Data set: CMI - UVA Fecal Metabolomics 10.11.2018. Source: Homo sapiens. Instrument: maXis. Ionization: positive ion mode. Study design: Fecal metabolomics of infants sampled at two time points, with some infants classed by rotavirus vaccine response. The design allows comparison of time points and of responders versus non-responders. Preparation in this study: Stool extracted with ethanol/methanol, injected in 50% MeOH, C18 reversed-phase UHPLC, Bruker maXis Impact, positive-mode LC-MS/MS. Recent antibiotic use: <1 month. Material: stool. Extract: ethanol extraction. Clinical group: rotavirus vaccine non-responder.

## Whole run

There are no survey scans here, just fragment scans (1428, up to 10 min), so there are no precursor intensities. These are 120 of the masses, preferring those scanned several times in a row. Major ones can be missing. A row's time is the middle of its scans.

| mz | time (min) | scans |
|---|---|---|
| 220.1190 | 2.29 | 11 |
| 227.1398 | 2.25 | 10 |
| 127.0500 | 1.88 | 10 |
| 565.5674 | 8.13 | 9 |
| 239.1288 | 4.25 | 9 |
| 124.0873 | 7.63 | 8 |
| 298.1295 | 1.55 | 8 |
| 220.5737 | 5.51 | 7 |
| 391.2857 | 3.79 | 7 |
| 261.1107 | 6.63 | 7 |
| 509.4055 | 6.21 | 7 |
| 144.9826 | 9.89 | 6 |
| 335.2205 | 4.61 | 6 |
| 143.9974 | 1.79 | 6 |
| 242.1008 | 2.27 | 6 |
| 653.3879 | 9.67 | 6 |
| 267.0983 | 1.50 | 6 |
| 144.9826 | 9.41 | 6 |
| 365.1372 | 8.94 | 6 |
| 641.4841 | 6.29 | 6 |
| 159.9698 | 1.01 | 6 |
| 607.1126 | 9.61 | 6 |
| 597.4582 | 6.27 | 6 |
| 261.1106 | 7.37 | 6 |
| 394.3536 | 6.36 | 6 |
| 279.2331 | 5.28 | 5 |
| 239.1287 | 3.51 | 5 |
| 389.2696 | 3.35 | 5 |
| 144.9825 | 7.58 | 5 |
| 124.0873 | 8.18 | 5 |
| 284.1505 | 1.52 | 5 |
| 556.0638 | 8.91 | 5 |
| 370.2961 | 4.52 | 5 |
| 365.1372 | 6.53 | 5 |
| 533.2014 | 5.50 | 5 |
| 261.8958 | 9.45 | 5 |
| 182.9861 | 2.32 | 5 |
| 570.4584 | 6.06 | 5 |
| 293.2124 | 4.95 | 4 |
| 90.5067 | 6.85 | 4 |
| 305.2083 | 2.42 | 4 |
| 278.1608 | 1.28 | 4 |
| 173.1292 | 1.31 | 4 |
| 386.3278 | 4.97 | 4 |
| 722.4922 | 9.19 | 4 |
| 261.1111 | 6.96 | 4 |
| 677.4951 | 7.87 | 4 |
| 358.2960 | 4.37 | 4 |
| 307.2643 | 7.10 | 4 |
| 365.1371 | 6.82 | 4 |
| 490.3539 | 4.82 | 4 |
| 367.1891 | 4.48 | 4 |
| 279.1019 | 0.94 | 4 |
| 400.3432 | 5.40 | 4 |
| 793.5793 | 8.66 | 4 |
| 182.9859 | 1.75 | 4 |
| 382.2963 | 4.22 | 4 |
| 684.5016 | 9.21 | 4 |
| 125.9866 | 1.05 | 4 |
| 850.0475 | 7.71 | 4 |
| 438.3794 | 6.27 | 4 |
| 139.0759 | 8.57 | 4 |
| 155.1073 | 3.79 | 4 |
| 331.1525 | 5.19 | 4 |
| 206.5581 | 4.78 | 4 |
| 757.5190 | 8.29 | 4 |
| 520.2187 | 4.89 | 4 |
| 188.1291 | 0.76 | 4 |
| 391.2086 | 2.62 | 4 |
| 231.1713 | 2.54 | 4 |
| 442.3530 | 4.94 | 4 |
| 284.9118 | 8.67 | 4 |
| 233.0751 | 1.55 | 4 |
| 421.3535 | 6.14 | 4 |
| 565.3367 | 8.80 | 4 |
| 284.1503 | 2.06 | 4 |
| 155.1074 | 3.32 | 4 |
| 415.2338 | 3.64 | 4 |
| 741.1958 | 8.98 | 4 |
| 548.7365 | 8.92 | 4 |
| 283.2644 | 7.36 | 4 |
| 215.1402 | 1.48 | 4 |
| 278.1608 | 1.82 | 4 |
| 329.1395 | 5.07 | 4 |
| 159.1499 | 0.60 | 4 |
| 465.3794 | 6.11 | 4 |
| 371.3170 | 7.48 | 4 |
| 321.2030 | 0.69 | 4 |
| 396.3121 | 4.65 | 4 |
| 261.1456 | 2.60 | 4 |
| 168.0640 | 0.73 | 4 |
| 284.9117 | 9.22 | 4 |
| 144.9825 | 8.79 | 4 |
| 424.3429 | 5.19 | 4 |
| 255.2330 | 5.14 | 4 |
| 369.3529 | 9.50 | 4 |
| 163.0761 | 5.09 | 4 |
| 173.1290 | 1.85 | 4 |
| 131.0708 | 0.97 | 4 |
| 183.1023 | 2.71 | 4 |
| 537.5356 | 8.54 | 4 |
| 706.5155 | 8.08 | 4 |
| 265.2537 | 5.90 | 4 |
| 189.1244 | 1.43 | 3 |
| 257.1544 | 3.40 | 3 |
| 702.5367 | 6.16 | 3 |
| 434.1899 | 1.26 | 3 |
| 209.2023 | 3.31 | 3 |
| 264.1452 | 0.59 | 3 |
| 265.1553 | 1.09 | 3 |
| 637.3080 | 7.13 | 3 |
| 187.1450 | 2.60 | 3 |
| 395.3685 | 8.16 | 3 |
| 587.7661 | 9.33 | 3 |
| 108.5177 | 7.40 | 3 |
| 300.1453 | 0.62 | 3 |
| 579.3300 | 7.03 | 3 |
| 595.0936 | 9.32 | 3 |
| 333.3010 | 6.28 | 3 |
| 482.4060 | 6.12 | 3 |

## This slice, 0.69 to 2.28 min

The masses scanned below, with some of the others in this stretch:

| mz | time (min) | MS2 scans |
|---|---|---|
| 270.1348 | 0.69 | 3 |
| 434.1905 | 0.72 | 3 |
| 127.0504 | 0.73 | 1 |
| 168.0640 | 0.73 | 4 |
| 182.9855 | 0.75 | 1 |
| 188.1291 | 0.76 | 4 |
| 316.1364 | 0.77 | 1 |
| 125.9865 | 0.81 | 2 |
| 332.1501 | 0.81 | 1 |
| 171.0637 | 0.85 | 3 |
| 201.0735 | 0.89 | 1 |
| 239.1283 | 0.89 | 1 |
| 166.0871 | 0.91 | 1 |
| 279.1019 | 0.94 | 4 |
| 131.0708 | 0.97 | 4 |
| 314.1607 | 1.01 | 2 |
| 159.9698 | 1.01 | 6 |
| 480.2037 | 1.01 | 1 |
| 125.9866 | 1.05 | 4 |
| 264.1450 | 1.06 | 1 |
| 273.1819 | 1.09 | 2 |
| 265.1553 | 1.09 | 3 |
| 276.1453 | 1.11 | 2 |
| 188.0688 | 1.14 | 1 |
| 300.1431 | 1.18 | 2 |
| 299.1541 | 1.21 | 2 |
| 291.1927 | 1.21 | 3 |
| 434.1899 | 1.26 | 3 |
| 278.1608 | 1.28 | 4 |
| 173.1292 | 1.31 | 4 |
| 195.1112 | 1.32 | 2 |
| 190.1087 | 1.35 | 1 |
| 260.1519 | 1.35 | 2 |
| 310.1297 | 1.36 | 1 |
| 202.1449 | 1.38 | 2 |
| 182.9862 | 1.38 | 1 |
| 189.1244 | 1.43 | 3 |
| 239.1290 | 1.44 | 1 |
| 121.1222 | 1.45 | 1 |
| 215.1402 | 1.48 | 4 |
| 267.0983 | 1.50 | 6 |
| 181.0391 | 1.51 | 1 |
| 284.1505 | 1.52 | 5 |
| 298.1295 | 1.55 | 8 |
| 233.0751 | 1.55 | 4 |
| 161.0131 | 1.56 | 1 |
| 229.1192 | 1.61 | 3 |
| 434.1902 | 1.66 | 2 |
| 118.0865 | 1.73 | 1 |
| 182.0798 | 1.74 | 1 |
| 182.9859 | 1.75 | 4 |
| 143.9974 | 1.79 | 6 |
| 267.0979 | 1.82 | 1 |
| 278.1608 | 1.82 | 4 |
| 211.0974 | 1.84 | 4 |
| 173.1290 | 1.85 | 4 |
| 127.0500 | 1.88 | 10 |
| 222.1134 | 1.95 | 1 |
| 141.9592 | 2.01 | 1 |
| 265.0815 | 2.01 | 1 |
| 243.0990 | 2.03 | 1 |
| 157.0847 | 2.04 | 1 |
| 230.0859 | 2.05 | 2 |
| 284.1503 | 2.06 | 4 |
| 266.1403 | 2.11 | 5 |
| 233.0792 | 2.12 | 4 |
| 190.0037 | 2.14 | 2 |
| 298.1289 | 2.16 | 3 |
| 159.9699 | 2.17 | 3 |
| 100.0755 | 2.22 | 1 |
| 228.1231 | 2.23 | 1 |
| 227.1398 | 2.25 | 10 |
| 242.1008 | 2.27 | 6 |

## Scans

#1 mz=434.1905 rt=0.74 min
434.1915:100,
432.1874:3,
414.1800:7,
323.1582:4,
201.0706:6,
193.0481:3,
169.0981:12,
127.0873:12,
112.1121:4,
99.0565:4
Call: By mass alone: 127.0873 C6H11N2O+, 112.1121 C7H14N+, 99.0565 C4H7N2O+.

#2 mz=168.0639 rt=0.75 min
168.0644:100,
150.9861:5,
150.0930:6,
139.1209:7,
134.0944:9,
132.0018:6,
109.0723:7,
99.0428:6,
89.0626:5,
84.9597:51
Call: Composition C6H11NNaO3+; not identified further. Another ion of the same compound would help confirm this.

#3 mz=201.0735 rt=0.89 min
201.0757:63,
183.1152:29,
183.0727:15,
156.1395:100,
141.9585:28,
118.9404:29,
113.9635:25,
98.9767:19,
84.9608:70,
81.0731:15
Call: Not annotated.

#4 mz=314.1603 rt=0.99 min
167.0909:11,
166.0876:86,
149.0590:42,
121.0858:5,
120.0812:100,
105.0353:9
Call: By mass alone: 166.0876 C9H12NO2+, 120.0812 C8H10N+. Commonly read as 120.0812 (phenylalanine immonium), though other structures fit.

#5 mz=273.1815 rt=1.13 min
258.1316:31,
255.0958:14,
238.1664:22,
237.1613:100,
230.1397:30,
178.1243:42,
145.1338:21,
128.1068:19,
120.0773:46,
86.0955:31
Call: Ion formula probably C13H25N2O4+.

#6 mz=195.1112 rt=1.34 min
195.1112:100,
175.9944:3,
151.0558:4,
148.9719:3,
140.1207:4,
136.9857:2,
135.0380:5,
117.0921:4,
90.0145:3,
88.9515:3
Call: Composition C8H16N2NaO2+; not identified further. Another ion of the same compound would help confirm this.

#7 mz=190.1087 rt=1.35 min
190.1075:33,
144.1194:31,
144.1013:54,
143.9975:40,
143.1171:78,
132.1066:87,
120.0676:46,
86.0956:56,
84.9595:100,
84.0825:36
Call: Not annotated.

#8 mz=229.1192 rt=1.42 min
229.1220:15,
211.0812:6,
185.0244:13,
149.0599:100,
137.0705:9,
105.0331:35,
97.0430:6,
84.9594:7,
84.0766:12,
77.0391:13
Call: Ion formula probably C10H17N2O4+. (p = 0.66).
Assigned peaks: 77.0391: C6H5+; 105.0331: C7H5O+; 137.0705: C7H9N2O+ loss of C3H8O3; 149.0599: C9H9O2+

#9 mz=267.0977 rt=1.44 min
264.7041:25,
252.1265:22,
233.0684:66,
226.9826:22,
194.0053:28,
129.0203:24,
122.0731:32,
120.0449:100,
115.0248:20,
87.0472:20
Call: Ion formula probably C12H15N2O5+. Some main peaks are unassigned, so the spectrum may be mixed.

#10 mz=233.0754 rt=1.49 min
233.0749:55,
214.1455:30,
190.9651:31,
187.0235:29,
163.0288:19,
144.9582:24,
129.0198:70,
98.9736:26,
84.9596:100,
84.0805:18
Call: No confident match or formula.

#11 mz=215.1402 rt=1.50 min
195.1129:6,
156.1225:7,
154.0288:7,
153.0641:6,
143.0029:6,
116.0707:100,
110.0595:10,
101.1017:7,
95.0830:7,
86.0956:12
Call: Ion C10H19N2O3+, likely [M+H]+ of C10H18N2O3; structure open. A better scan would help confirm this. (p = 0.75).
Assigned peaks: 110.0595: C6H8NO+; 116.0707: C5H10NO2+ loss of C5H9NO
Possible structures for C10H18N2O3 [M+H]+ (probability): Valylproline, CC(C)C(N)C(=O)N1CCCC1C(=O)O: 0.14; something else: 0.86

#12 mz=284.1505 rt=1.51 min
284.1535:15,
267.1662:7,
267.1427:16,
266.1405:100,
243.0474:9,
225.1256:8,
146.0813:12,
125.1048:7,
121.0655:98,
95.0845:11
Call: Ion formula probably C14H22NO5+. (p = 0.54).
Assigned peaks: 121.0655: C8H9O+; 146.0813: C6H12NO3+; 266.1405: C14H20NO4+ loss of H2O; 284.1535: C14H22NO5+ (precursor)

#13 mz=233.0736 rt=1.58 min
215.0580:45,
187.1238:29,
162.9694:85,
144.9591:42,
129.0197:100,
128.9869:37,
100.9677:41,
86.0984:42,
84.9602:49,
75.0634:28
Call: Unknown.

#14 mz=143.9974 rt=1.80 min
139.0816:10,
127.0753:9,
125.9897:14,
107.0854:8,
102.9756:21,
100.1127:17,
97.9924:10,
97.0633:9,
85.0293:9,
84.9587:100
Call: Likely inorganic or metal-containing ion. A better scan would help confirm this. (p = 0.78)

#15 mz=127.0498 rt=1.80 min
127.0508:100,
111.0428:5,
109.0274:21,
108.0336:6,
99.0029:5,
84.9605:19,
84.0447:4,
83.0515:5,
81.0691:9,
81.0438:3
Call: Composition C5H7N2O2+; not identified further. A better scan would help confirm this.

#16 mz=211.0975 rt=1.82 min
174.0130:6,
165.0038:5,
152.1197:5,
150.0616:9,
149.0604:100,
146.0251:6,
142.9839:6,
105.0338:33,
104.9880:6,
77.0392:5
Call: [M+H]+ of C11H14O4, probably 2-(2-Hydroxyethoxy)ethyl benzoate, O=C(OCCOCCO)c1ccccc1. A better scan would help confirm this. (p = 0.71).
Assigned peaks: 77.0392: C6H5+ phenyl; 105.0338: C7H5O+ benzoyl; 149.0604: C9H9O2+ (piece *CCOC(=O)c1ccccc1)
Possible structures for C11H14O4 [M+H]+ (probability): 2-(2-Hydroxyethoxy)ethyl benzoate, O=C(OCCOCCO)c1ccccc1: 0.71; something else: 0.29

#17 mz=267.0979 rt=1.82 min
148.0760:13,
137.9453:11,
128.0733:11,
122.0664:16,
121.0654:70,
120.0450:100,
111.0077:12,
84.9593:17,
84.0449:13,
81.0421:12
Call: Ion formula probably C12H15N2O5+. (p = 0.66).
Assigned peaks: 84.0449: C4H6NO+; 111.0077: C5H3O3+; 120.0450: C7H6NO+; 121.0654: C8H9O+; 148.0760: C9H10NO+
Possible structures for C12H14N2O5 [M+H]+ (probability): Aminobenzoyl-glutamate, Nc1ccc(C(=O)NC(CCC(=O)O)C(=O)O)cc1: 0.36; something else: 0.64

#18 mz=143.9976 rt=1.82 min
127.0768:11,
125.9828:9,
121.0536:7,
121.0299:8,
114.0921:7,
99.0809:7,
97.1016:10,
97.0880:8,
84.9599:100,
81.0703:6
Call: Likely inorganic or metal-containing ion. A better scan would help confirm this. (p = 0.78)

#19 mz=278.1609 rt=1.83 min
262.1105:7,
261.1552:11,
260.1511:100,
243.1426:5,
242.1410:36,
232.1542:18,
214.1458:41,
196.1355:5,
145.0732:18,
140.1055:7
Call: Ion formula probably C12H24NO6+. A better scan would help confirm this. (p = 0.81).
Assigned peaks: 232.1542: C11H22NO4+ loss of CH2O2; 260.1511: C12H22NO5+ loss of H2O
Possible structures for C12H23NO6 [M+H]+ (probability): O=C(O)CCCCCN1CC(O)C(O)C(O)C1CO: 0.09; O=COCCCCCN1CC(O)C(O)C(O)C1CO: 0.03; something else: 0.88

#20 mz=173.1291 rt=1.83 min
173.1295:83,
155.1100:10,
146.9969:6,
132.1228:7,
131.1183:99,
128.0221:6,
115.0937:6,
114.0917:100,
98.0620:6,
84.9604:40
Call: Ion C8H17N2O2+, likely [M+H]+ of C8H16N2O2; structure open. A better scan would help confirm this. (p = 0.78).
Assigned peaks: 114.0917: C6H12NO+ loss of C2H5NO; 131.1183: C6H15N2O+ loss of C2H2O; 173.1295: C8H17N2O2+ (precursor)

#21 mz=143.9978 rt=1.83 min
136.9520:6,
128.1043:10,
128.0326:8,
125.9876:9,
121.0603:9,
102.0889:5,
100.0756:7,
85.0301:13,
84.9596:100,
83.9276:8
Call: Probably not a sample metabolite as such: calcium adduct ion, CaC3H6NO3+. A better scan would help confirm this. (p = 0.72)

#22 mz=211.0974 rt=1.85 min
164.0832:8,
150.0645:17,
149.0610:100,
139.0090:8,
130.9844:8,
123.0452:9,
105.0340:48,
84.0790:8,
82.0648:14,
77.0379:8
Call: Ion C11H15O4+, likely [M+H]+ of C11H14O4; structure open. (p = 0.82).
Assigned peaks: 77.0379: C6H5+; 105.0340: C7H5O+; 123.0452: C7H7O2+ loss of C4H8O2; 149.0610: C9H9O2+ loss of C2H6O2
Possible structures for C11H14O4 [M+H]+ (probability): 2-(2-Hydroxyethoxy)ethyl benzoate, O=C(OCCOCCO)c1ccccc1: 0.32; 2-(methoxymethoxy)ethyl benzoate, COCOCCOC(=O)c1ccccc1: 0.03; something else: 0.65

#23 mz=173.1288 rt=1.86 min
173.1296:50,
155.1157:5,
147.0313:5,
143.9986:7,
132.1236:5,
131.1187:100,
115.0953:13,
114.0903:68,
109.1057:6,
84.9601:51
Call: Composition C8H17N2O2+; not identified further. A better scan would help confirm this.

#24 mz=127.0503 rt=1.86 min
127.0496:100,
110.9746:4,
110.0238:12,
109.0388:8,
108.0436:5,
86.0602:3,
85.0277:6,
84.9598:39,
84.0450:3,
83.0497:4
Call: Composition C5H7N2O2+; not identified further. A better scan would help confirm this.

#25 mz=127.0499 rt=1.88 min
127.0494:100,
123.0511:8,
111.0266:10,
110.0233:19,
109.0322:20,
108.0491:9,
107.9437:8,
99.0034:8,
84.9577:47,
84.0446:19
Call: Composition C5H7N2O2+; not identified further. A better scan would help confirm this.

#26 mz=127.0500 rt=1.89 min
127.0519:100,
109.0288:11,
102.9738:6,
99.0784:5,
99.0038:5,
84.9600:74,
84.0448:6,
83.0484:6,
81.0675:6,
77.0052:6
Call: Ion C5H7N2O2+, likely [M+H]+ of C5H6N2O2; structure open.

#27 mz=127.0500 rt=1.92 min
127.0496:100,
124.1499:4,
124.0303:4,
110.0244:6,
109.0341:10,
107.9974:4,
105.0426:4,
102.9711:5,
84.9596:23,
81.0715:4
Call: Composition C5H7N2O2+; not identified further. A better scan would help confirm this.

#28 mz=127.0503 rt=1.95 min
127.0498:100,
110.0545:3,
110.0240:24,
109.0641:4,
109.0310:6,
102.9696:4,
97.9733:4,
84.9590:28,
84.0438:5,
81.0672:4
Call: Composition C5H7N2O2+; not identified further. A better scan would help confirm this.

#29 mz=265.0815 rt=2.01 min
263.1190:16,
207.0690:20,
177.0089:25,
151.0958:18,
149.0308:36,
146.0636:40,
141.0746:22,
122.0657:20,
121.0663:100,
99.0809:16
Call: Ion formula probably C10H14N2NaO5+. Another ion of the same compound would help confirm this.

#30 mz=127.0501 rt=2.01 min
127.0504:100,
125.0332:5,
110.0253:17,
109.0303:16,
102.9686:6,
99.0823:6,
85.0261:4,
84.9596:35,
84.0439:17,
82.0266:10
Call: Composition C5H7N2O2+; not identified further. A better scan would help confirm this.

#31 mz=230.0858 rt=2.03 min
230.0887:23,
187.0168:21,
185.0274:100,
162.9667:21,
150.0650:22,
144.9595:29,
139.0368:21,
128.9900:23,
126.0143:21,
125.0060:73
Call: Ion formula probably C10H16NO3S+. The call may need more than this one scan. Some main peaks are unassigned, so the spectrum may be mixed.

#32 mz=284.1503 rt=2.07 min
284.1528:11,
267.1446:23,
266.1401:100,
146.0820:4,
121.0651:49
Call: Ion C14H22NO5+, likely [M+H]+ of C14H21NO5; structure open. (p = 0.91).
Assigned peaks: 121.0651: C8H9O+; 146.0820: C6H12NO3+; 266.1401: C14H20NO4+ loss of H2O; 284.1528: C14H22NO5+ (precursor)

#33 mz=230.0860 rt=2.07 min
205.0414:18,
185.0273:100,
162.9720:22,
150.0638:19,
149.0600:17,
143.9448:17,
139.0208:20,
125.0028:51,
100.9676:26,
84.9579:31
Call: Losses from the precursor: C2H7N to 185.0273.

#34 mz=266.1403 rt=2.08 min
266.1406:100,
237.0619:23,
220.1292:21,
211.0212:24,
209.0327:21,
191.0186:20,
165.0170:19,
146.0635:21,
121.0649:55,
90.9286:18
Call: Ion formula probably C14H20NO4+. Some main peaks are unassigned, so the spectrum may be mixed.

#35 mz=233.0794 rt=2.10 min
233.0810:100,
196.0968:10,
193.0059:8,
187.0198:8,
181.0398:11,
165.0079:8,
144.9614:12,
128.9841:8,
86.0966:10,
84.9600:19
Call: By mass alone: 86.0966 C5H12N+. Commonly read as 86.0966 (leucine or isoleucine immonium), though other structures fit.

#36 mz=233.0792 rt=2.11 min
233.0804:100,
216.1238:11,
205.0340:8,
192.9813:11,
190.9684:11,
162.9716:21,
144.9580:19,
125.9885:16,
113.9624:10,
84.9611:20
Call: Ion formula probably C11H14NaO4+. Another ion of the same compound would help confirm this. Some main peaks are unassigned, so the spectrum may be mixed.

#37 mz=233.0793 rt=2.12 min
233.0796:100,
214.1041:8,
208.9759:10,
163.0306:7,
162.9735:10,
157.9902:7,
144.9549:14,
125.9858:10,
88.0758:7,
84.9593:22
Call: Ion formula probably C11H14NaO4+. Another ion of the same compound would help confirm this.

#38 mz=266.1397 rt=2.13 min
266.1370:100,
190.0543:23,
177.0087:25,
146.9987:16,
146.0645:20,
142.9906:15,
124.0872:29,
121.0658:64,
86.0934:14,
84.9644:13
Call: By mass alone: 124.0872 C6H10N3+, 121.0658 C8H9O+.

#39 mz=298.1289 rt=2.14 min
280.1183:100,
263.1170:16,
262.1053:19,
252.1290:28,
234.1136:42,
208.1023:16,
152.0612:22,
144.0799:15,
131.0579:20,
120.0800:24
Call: Composition C14H20NO6+; not identified further.

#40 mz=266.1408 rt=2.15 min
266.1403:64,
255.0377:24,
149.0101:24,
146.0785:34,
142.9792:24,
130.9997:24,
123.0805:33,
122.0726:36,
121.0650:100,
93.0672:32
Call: Composition C14H20NO4+; not identified further. A better scan would help confirm this. Some main peaks are unassigned, so the spectrum may be mixed.

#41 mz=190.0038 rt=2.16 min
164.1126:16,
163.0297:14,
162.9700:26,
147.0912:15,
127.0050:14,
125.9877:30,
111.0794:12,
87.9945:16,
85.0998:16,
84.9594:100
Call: Likely inorganic or metal-containing ion. A better scan would help confirm this. (p = 0.74)

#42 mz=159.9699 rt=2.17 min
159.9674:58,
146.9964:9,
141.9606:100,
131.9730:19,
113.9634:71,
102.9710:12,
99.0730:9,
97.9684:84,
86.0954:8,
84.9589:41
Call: Likely inorganic or metal-containing ion. (p = 0.80)

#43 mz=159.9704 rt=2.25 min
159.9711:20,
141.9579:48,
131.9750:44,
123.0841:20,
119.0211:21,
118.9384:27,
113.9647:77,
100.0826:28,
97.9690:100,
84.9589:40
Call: Ion formula probably C4H2NO4S+.

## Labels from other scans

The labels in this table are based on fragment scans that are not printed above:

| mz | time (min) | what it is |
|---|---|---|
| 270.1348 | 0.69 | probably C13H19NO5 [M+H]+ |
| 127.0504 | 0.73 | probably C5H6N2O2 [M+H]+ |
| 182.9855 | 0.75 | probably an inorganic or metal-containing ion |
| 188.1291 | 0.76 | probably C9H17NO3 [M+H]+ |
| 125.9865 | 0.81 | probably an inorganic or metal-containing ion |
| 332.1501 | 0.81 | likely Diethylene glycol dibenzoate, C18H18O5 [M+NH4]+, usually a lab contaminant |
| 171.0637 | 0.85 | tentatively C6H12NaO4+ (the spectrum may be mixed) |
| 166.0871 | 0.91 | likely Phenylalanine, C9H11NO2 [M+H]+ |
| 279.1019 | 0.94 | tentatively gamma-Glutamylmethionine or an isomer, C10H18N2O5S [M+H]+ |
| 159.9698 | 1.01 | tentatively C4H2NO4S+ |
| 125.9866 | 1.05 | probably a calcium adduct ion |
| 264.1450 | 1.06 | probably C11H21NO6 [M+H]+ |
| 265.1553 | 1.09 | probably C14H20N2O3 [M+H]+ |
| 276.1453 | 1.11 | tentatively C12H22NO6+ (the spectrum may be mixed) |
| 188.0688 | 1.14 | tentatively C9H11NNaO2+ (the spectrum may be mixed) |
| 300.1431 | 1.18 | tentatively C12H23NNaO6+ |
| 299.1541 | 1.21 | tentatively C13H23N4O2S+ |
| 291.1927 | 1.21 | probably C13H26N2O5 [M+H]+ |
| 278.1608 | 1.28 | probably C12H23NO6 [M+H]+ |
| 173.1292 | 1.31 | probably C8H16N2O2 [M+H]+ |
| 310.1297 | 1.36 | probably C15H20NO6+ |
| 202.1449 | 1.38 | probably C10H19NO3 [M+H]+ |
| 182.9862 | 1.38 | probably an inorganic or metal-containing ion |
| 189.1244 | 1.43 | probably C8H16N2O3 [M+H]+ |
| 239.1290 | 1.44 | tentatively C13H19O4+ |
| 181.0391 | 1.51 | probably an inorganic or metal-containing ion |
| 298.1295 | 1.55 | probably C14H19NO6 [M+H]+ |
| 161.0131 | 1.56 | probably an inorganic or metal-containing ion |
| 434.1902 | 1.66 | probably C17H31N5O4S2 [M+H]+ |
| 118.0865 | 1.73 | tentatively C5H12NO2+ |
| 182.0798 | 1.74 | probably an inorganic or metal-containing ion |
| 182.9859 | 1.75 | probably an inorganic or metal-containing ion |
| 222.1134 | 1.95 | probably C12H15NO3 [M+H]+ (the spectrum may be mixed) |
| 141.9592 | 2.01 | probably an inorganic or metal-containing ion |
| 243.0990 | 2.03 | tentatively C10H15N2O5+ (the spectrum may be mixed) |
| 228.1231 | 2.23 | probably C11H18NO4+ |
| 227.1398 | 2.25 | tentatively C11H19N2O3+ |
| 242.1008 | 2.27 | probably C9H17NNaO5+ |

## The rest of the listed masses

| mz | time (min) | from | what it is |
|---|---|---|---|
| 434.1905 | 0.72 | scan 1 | unlabelled |
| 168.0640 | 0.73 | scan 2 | probably C6H11NNaO3+ |
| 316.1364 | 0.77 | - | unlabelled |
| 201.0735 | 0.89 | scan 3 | unlabelled |
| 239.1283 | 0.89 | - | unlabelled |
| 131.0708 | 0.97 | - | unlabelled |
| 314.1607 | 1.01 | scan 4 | unlabelled |
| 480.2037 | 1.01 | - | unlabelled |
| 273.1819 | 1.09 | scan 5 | tentatively C13H25N2O4+ |
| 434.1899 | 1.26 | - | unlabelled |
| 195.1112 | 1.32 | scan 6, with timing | probably [M+Na]+ of the molecule that gives 173.1292 (C8H16N2O2) |
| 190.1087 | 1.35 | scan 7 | unlabelled |
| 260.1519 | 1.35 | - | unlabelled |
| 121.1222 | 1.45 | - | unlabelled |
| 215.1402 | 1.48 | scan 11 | probably C10H18N2O3 [M+H]+ |
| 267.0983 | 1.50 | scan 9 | tentatively C12H15N2O5+ (the spectrum may be mixed) |
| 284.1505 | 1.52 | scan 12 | tentatively C14H22NO5+ |
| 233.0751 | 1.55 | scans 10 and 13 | unlabelled |
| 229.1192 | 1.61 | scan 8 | tentatively C10H17N2O4+ |
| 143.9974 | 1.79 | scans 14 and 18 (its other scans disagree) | probably an inorganic or metal-containing ion |
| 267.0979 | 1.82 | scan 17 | tentatively C12H15N2O5+ |
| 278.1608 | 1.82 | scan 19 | tentatively C12H24NO6+ |
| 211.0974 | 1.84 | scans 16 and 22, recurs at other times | likely 2-(2-Hydroxyethoxy)ethyl benzoate, C11H14O4 [M+H]+, usually a lab contaminant (perhaps background, or a peak's tail) |
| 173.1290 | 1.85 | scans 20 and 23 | probably C8H16N2O2 [M+H]+ |
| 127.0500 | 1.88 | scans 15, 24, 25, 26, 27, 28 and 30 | probably C5H6N2O2 [M+H]+ |
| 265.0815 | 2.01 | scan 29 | tentatively C10H14N2NaO5+ |
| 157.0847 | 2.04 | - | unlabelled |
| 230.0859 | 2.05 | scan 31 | tentatively C10H16NO3S+ (the spectrum may be mixed) |
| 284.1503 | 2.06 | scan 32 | probably C14H21NO5 [M+H]+ |
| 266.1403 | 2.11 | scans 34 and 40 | tentatively C14H20NO4+ (the spectrum may be mixed) |
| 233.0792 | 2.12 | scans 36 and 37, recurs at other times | tentatively C11H14NaO4+ (the spectrum may be mixed) (perhaps background, or a peak's tail) |
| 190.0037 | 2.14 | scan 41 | probably an inorganic or metal-containing ion |
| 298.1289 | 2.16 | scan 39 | probably C14H20NO6+ |
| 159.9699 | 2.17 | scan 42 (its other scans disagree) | probably an inorganic or metal-containing ion |
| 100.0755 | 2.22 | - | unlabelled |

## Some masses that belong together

- At 1.31 min, 2 masses probably come from one molecule, C8H16N2O2: 173.1292 [M+H]+ and 195.1112 [M+Na]+.